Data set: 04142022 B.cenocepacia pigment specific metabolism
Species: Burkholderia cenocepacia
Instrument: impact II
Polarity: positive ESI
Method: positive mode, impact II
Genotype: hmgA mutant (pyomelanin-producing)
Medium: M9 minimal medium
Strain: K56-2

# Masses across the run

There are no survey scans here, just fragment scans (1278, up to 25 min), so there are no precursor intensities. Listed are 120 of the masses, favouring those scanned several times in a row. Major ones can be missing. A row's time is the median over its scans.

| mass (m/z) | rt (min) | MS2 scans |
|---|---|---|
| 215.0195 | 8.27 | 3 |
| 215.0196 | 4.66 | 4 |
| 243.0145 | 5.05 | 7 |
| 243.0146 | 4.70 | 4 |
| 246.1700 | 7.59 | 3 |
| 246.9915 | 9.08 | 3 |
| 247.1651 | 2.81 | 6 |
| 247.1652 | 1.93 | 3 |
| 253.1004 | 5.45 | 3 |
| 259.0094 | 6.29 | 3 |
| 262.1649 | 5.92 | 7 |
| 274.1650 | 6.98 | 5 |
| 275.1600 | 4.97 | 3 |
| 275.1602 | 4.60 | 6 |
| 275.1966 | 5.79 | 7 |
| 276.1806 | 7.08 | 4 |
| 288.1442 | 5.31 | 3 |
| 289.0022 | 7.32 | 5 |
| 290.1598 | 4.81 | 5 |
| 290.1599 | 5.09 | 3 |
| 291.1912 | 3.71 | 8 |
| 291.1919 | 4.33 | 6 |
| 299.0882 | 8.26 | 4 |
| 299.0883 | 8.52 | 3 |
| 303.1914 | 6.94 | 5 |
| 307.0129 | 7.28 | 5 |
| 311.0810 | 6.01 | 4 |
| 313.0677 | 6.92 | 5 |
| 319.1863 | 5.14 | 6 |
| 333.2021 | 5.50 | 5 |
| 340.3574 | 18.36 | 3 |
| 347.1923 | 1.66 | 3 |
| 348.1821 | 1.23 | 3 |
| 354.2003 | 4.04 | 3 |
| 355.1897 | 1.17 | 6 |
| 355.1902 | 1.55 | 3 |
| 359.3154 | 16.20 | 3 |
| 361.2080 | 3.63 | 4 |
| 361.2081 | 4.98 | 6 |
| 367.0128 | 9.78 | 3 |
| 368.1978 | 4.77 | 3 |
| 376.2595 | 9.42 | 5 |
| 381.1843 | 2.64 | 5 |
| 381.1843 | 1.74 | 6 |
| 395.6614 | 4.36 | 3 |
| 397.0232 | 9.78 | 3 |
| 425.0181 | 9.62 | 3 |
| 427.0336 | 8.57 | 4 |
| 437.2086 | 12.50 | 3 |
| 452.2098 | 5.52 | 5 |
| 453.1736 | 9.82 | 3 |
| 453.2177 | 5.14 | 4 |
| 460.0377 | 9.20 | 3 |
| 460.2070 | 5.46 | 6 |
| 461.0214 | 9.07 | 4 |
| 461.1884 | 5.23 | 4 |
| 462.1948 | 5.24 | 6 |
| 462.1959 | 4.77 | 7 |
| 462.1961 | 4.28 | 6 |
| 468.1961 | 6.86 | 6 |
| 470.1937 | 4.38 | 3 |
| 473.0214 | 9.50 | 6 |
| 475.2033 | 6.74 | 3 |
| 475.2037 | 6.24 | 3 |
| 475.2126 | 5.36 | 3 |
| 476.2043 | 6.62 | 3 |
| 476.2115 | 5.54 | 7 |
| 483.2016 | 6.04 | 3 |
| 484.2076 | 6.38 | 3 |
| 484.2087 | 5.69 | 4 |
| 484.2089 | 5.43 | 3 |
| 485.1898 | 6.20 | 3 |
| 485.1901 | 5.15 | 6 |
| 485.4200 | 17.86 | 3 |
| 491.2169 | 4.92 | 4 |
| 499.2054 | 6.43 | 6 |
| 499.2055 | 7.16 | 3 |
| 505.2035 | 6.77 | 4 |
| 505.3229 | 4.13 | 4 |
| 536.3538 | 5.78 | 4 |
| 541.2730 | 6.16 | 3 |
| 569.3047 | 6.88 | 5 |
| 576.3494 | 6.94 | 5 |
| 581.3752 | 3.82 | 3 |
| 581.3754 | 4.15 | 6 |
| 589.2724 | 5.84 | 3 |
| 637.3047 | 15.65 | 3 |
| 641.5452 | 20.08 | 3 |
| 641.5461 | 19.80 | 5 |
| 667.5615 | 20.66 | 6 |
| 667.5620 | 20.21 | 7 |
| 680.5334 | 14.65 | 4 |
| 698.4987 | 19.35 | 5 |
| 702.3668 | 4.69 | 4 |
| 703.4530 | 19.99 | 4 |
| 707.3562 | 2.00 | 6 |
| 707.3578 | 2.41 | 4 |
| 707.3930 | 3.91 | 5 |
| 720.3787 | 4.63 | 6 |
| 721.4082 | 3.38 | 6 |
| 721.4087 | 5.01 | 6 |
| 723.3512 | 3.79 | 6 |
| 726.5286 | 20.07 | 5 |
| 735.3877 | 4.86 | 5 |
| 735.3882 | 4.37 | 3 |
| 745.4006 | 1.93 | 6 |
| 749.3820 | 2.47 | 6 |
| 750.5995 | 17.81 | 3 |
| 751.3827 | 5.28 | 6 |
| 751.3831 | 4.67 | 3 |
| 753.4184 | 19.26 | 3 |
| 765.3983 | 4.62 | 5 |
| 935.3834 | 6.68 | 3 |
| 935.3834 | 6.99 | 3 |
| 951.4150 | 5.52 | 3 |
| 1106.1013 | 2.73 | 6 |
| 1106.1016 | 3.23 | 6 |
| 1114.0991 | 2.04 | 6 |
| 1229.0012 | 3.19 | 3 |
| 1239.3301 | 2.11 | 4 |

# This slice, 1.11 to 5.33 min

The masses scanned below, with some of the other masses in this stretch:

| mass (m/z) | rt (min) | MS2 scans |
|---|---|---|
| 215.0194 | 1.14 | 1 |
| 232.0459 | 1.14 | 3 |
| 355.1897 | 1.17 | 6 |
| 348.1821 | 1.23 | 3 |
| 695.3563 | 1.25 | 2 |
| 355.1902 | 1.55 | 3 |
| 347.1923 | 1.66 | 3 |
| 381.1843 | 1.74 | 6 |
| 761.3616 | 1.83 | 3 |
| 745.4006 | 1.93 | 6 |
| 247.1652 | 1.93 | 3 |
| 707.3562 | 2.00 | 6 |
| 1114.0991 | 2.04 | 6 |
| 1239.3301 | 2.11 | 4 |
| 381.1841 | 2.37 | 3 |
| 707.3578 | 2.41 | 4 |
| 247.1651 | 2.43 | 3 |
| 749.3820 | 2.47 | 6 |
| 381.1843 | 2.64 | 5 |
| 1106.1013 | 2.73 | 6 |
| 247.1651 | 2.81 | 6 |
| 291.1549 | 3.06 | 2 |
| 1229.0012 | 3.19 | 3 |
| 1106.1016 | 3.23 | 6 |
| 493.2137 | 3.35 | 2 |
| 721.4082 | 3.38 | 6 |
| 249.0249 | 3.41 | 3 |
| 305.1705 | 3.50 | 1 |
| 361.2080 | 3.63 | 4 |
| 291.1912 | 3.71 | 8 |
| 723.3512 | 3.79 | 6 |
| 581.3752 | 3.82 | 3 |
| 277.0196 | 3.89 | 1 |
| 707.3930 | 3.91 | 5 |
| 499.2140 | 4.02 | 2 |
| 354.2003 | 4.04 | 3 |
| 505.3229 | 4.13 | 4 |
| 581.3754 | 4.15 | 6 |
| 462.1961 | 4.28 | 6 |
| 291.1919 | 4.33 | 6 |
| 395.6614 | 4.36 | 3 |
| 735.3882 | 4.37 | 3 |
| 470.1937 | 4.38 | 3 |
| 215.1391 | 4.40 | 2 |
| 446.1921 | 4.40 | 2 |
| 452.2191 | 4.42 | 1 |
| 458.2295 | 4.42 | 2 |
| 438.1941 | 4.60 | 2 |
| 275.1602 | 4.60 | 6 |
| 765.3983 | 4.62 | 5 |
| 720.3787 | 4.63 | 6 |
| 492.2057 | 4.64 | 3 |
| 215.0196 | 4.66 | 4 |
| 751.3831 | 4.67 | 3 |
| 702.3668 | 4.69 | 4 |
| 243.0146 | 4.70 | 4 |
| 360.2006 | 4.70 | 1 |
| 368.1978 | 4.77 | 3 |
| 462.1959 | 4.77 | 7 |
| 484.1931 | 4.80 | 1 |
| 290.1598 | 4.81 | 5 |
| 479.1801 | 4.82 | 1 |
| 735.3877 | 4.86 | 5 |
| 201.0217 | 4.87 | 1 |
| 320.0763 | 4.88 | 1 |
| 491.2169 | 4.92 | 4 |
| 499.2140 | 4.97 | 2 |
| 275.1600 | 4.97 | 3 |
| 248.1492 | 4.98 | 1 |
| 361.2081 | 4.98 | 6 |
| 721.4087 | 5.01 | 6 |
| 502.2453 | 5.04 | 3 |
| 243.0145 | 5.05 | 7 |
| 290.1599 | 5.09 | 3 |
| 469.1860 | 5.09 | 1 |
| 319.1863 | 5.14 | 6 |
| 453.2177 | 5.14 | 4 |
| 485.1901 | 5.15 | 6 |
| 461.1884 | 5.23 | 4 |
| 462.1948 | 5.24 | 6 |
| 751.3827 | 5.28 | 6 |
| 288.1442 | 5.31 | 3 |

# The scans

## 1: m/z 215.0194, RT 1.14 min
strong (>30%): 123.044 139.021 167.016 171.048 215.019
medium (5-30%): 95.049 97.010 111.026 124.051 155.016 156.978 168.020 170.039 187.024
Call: Ion formula probably C9H11O2S2+. This spectrum alone may not be enough to confirm it.
Possible structures for C9H10O2S2 [M+H]+ (probability): CSC1=C(SC)C(=O)C(C)=CC1=O (14%); CSC1=CC(=O)C(C)=C(SC)C1=O (in silico) (5%); not listed (81%)
Peak assignments: 95.049 C6H7O+; 97.010 C5H5S+; 111.026 C6H7S+; 123.044 C7H7O2+ (loss of C2H4S2); 139.021 C7H7OS+ (loss of C2H4OS); 155.016 C7H7O2S+ (loss of C2H4S); 156.978 C6H5OS2+ (loss of C3H6O); 167.016 C8H7O2S+ (loss of CH4S); 171.048 C8H11O2S+ (loss of CS); 187.024 C8H11OS2+ (loss of CO); 215.019 precursor

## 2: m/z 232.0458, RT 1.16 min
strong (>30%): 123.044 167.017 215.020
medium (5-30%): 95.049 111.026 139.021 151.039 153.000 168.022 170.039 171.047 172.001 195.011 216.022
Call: Neutral losses: NH3 to 215.020. No confident formula. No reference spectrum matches.

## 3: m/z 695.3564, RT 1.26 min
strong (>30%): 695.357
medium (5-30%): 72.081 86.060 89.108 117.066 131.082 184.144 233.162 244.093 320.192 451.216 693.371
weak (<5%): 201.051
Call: By mass alone: 89.108 C4H13N2+, 86.060 C4H8NO+, 72.081 C4H10N+. No confident formula. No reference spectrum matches.

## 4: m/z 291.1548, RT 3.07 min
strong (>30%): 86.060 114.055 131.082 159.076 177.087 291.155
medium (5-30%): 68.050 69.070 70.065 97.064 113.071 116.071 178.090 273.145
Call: C12H23N2O6+; most likely C12H22N2O6 as [M+H]+. No structure assigned. Likely class: Carboxylic acids and derivatives.
Peak assignments: 68.050 C4H6N+; 69.070 C5H9+; 70.065 C4H8N+; 86.060 C4H8NO+; 97.064 C6H9O+; 113.071 C5H9N2O+; 114.055 C5H8NO2+; 116.071 C5H10NO2+; 159.076 C6H11N2O3+; 177.087 C6H13N2O4+; 273.145 C12H21N2O5+ (loss of H2O); 291.155 precursor

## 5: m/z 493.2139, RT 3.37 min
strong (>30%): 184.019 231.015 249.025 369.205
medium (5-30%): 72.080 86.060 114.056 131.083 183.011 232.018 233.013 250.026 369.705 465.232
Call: By mass alone: 114.056 C5H8NO2+, 86.060 C4H8NO+, 72.080 C4H10N+. No confident formula. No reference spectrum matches.

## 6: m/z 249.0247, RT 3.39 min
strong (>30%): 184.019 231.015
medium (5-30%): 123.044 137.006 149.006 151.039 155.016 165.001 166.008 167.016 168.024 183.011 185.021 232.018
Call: C9H13O4S2+; most likely C9H12O4S2 as [M+H]+. No structure assigned.
Peak assignments: 123.044 C7H7O2+; 137.006 C7H5OS+; 149.006 C8H5OS+; 151.039 C8H7O3+; 155.016 C7H7O2S+ (loss of C2H6O2S); 165.001 C8H5O2S+; 167.016 C8H7O2S+; 183.011 C8H7O3S+; 231.015 C9H11O3S2+ (loss of H2O)

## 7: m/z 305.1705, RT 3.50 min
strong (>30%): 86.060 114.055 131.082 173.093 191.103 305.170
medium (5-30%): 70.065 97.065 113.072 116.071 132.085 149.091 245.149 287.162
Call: C13H25N2O6+; most likely C13H24N2O6 as [M+H]+. No structure assigned. Likely class: Carboxylic acids and derivatives.
Peak assignments: 70.065 C4H8N+; 86.060 C4H8NO+; 97.065 C6H9O+; 114.055 C5H8NO2+; 116.071 C5H10NO2+; 149.091 C5H13N2O3+; 173.093 C7H13N2O3+; 191.103 C7H15N2O4+; 245.149 C11H21N2O4+ (loss of C2H4O2); 287.162 C13H23N2O5+ (loss of H2O); 305.170 precursor

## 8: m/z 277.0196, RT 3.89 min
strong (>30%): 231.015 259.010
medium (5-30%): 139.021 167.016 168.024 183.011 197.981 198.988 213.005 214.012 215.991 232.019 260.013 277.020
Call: Ion formula probably C10H13O5S2+.
Peak assignments: 139.021 C7H7OS+; 167.016 C8H7O2S+; 183.011 C8H7O3S+ (loss of C2H6O2S); 198.988 C8H7O2S2+ (loss of C2H6O3); 213.005 C9H9O2S2+ (loss of CH2O2 + H2O); 231.015 C9H11O3S2+ (loss of CH2O2); 259.010 C10H11O4S2+ (loss of H2O); 277.020 precursor

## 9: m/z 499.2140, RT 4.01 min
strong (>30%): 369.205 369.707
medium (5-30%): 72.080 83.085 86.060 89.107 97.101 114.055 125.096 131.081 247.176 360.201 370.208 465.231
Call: By mass alone: 114.055 C5H8NO2+, 97.101 C7H13+, 89.107 C4H13N2+, 86.060 C4H8NO+, 83.085 C6H11+, 72.080 C4H10N+. No confident formula. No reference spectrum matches.

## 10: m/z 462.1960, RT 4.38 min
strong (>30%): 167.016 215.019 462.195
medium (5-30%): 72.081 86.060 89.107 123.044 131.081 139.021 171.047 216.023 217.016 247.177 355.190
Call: By mass alone: 89.107 C4H13N2+, 86.060 C4H8NO+, 72.081 C4H10N+. No confident formula. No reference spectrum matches.

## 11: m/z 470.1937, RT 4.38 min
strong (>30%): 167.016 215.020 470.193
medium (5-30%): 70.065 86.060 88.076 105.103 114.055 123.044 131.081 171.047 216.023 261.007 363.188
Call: By mass alone: 114.055 C5H8NO2+, 105.103 C4H13N2O+, 88.076 C4H10NO+, 86.060 C4H8NO+, 70.065 C4H8N+. No confident formula. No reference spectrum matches.

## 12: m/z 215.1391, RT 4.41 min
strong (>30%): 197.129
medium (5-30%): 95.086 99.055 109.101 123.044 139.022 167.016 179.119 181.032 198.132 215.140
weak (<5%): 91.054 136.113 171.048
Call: Tentative: Dethiobiotin (C10H18N2O3, [M+H]+), CC1NC(=O)NC1CCCCCC(=O)O, or a close isomer. (Lipids and lipid-like molecules > Fatty Acyls).
Peak assignments: 95.086 C7H11+; 99.055 C4H7N2O+; 109.101 C8H13+; 136.113 C9H14N+ (loss of CH5NO3); 179.119 C10H15N2O+ (loss of 2 H2O); 197.129 C10H17N2O2+ (loss of H2O); 215.140 precursor

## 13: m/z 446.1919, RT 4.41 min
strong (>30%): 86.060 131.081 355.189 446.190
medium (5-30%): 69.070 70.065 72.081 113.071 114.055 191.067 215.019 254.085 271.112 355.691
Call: By mass alone: 114.055 C5H8NO2+, 113.071 C5H9N2O+, 86.060 C4H8NO+, 72.081 C4H10N+, 70.065 C4H8N+, 69.070 C5H9+. Often a marker: 70.065 (proline immonium); isomers are possible. No confident formula. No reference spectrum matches.

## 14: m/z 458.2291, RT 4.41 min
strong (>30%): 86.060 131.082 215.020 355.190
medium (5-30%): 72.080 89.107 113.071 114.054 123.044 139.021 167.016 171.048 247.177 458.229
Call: By mass alone: 113.071 C5H9N2O+, 89.107 C4H13N2+, 86.060 C4H8NO+, 72.080 C4H10N+. Ranked ion formulas (unconfirmed): C24H32N3O6+ 0.11. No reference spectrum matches.

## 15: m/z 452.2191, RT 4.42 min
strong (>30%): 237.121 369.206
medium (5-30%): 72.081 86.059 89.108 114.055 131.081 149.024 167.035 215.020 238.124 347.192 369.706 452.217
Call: By mass alone: 114.055 C5H8NO2+, 89.108 C4H13N2+, 86.059 C4H8NO+, 72.081 C4H10N+. No confident formula. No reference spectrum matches.

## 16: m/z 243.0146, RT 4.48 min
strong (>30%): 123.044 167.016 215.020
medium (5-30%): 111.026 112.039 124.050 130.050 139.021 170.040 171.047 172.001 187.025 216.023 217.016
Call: Neutral losses: CO to 215.020. Ranked ion formulas (unconfirmed): C10H11O3S2+ 0.83. Top candidate: [M+H]+ of C10H10O3S2. If C10H11O3S2+: assigned ions: 215.020 C9H11O2S2+, 187.025 C8H11OS2+, 171.047 C8H11O2S+, 167.016 C8H7O2S+, 139.021 C7H7OS+, 123.044 C7H7O2+, 111.026 C6H7S+. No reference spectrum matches.

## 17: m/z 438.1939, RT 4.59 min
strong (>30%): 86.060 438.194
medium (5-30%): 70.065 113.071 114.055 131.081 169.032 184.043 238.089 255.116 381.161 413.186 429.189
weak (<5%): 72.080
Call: By mass alone: 114.055 C5H8NO2+, 113.071 C5H9N2O+, 86.060 C4H8NO+, 72.080 C4H10N+, 70.065 C4H8N+. Often a marker: 70.065 (proline immonium); isomers are possible. No confident formula. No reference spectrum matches.

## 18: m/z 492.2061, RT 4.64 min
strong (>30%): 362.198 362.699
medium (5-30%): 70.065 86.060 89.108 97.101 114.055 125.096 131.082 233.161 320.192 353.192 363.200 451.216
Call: By mass alone: 114.055 C5H8NO2+, 97.101 C7H13+, 89.108 C4H13N2+, 86.060 C4H8NO+, 70.065 C4H8N+. No confident formula. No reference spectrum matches.

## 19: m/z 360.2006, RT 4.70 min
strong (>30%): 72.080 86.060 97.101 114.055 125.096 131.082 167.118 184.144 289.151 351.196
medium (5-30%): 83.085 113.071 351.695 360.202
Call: By mass alone: 114.055 C5H8NO2+, 113.071 C5H9N2O+, 97.101 C7H13+, 86.060 C4H8NO+, 83.085 C6H11+, 72.080 C4H10N+. No confident formula. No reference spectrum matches.

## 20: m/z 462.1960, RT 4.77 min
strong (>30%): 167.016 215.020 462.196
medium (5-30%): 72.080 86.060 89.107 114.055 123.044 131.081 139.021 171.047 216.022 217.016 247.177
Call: By mass alone: 114.055 C5H8NO2+, 89.107 C4H13N2+, 86.060 C4H8NO+, 72.080 C4H10N+. No confident formula. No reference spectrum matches.

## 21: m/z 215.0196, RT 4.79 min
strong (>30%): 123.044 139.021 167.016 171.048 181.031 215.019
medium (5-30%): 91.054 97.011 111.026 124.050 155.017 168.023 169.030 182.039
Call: C9H11O2S2+; most likely C9H10O2S2 as [M+H]+. No structure assigned.
Possible structures for C9H10O2S2 [M+H]+ (probability): CSC1=C(SC)C(=O)C(C)=CC1=O (15%); CSC1=CC(=O)C(C)=C(SC)C1=O (in silico) (8%); CSC1=CC(=O)C(SC)=C(C)C1=O (in silico) (4%); not listed (73%)
Peak assignments: 91.054 C7H7+; 97.011 C5H5S+; 111.026 C6H7S+; 123.044 C7H7O2+ (loss of C2H4S2); 139.021 C7H7OS+ (loss of C2H4OS); 155.017 C7H7O2S+ (loss of C2H4S); 167.016 C8H7O2S+ (loss of CH4S); 171.048 C8H11O2S+ (loss of CS); 181.031 C9H9O2S+ (loss of H2S); 215.019 precursor

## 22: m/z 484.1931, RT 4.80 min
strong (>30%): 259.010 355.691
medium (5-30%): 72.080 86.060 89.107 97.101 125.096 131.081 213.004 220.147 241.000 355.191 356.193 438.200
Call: By mass alone: 97.101 C7H13+, 89.107 C4H13N2+, 86.060 C4H8NO+, 72.080 C4H10N+. No confident formula. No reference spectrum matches.

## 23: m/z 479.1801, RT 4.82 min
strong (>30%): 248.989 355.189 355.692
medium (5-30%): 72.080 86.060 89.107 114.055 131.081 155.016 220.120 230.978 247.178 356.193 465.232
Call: By mass alone: 114.055 C5H8NO2+, 89.107 C4H13N2+, 86.060 C4H8NO+, 72.080 C4H10N+. No confident formula. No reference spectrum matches.

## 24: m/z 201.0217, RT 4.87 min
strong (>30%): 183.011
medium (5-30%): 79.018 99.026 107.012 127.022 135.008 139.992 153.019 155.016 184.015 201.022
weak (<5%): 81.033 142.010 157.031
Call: C8H9O4S+; most likely C8H8O4S as [M+H]+. No structure assigned. Likely class: Benzene and substituted derivatives.
Possible structures for C8H8O4S [M+H]+ (probability): CSc1cc(O)c(C(=O)O)cc1O (in silico) (7%); CSc1ccc(C(=O)O)c(O)c1O (in silico) (3%); CSc1cc(O)c(O)c(C(=O)O)c1 (in silico) (3%); not listed (87%)
Peak assignments: 79.018 C5H3O+; 81.033 C5H5O+; 99.026 C5H7S+; 127.022 C6H7OS+ (loss of C2H2O3); 153.019 C7H5O4+ (loss of CH4S); 155.016 C7H7O2S+ (loss of CH2O2); 183.011 C8H7O3S+ (loss of H2O); 201.022 precursor

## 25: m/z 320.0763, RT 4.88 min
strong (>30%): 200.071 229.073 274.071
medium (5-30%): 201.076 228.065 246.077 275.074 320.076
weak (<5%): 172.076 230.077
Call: C15H14NO7+; most likely C15H13NO7 as [M+H]+. No structure assigned.
Peak assignments: 200.071 C12H10NO2+; 228.065 C13H10NO3+ (loss of C2H4O4); 246.077 C13H12NO4+ (loss of C2H2O3); 274.071 C14H12NO5+ (loss of CH2O2); 320.076 precursor

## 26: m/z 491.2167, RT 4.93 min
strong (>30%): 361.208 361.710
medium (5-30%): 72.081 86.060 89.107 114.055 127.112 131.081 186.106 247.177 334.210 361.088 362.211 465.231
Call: By mass alone: 114.055 C5H8NO2+, 89.107 C4H13N2+, 86.060 C4H8NO+, 72.081 C4H10N+. No confident formula. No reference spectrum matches.

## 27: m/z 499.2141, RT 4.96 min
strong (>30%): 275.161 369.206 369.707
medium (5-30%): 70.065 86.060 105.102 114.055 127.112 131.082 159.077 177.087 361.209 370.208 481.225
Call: By mass alone: 114.055 C5H8NO2+, 105.102 C4H13N2O+, 86.060 C4H8NO+, 70.065 C4H8N+. No confident formula. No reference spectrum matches.

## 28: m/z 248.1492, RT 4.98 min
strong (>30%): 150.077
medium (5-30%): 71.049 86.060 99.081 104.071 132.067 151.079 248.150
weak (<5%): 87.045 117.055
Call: C11H22NO5+; most likely C11H21NO5 as [M+H]+. No structure assigned.
Peak assignments: 71.049 C4H7O+; 86.060 C4H8NO+; 87.045 C4H7O2+; 99.081 C6H11O+; 104.071 C4H10NO2+; 117.055 C5H9O3+; 132.067 C5H10NO3+; 150.077 C5H12NO4+ (loss of C6H10O); 248.150 precursor

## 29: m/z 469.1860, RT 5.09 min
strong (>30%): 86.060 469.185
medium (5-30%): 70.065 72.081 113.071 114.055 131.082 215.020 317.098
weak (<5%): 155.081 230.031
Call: By mass alone: 114.055 C5H8NO2+, 113.071 C5H9N2O+, 86.060 C4H8NO+, 72.081 C4H10N+, 70.065 C4H8N+. Often a marker: 70.065 (proline immonium); isomers are possible. No confident formula. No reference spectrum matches.

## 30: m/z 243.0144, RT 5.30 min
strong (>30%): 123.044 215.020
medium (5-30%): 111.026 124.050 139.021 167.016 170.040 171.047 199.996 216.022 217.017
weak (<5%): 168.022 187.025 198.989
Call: Neutral losses: CO to 215.020. Ranked ion formulas (unconfirmed): C10H11O3S2+ 0.72. Top candidate: [M+H]+ of C10H10O3S2. If C10H11O3S2+: assigned product ions: 215.020 C9H11O2S2+, 198.989 C8H7O2S2+, 187.025 C8H11OS2+, 171.047 C8H11O2S+, 167.016 C8H7O2S+, 139.021 C7H7OS+, 123.044 C7H7O2+, 111.026 C6H7S+. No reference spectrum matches.

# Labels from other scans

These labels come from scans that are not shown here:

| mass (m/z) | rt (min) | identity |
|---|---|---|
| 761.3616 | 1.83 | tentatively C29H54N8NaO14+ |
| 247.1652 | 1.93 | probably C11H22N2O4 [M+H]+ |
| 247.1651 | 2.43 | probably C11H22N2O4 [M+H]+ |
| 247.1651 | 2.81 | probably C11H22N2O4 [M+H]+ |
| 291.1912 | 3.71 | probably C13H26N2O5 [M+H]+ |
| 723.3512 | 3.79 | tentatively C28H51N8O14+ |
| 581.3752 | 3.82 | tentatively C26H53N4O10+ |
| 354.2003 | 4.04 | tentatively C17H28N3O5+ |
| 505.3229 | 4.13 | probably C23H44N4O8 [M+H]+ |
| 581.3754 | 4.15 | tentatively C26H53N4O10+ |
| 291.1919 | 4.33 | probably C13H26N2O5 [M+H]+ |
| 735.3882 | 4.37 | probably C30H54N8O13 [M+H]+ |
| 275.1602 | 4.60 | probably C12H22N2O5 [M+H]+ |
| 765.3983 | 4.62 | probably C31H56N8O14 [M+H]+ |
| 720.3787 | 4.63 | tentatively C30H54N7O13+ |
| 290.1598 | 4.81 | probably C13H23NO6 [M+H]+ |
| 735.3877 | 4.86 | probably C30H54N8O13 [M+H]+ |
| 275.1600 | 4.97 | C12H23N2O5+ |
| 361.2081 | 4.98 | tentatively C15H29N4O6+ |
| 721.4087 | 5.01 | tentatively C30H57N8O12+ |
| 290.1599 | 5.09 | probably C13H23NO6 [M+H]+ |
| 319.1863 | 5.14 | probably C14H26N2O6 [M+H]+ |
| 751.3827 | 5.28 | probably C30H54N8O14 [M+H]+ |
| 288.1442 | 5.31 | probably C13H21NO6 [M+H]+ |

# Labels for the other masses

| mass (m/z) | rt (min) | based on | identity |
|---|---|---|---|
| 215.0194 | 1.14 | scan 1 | tentatively C9H11O2S2+ |
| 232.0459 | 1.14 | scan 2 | unlabelled |
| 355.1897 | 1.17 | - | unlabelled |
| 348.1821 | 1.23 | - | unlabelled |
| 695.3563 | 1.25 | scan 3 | unlabelled |
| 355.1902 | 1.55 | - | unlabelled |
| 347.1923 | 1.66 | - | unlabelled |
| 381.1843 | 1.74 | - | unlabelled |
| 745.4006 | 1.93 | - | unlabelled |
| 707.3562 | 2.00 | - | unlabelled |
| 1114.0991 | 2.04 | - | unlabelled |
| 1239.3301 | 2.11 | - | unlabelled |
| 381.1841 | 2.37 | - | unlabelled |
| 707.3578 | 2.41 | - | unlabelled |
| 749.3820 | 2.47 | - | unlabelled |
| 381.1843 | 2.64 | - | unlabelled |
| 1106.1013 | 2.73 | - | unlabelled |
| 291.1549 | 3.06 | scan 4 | probably C12H22N2O6 [M+H]+ |
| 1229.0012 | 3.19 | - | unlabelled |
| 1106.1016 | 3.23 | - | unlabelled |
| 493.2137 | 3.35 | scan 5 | unlabelled |
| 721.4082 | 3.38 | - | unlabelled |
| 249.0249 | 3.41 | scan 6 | probably C9H12O4S2 [M+H]+ |
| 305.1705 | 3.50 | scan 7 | probably C13H24N2O6 [M+H]+ |
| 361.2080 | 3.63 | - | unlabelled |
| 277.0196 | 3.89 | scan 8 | tentatively C10H13O5S2+ |
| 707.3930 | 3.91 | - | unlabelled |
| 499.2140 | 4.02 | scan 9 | unlabelled |
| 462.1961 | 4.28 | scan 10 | unlabelled |
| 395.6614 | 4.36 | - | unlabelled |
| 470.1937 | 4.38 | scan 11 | unlabelled |
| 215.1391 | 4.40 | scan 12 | tentatively Dethiobiotin or an isomer, C10H18N2O3 [M+H]+ |
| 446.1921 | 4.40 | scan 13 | unlabelled |
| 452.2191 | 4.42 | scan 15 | unlabelled |
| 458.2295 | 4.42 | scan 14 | unlabelled |
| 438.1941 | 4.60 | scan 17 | unlabelled |
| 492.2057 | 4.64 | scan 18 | unlabelled |
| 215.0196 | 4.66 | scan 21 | probably C9H10O2S2 [M+H]+ |
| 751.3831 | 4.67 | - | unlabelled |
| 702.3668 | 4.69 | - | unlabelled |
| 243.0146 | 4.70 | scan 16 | unlabelled |
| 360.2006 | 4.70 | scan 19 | unlabelled |
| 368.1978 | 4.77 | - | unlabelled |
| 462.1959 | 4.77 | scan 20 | unlabelled |
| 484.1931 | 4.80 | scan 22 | unlabelled |
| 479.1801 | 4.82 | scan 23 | unlabelled |
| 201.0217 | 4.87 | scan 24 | probably C8H8O4S [M+H]+ |
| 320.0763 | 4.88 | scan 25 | probably C15H13NO7 [M+H]+ |
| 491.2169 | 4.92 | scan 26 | unlabelled |
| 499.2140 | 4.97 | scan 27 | unlabelled |
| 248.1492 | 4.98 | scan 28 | probably C11H21NO5 [M+H]+ |
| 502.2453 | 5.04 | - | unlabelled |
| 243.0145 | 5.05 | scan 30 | unlabelled |
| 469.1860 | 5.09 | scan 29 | unlabelled |
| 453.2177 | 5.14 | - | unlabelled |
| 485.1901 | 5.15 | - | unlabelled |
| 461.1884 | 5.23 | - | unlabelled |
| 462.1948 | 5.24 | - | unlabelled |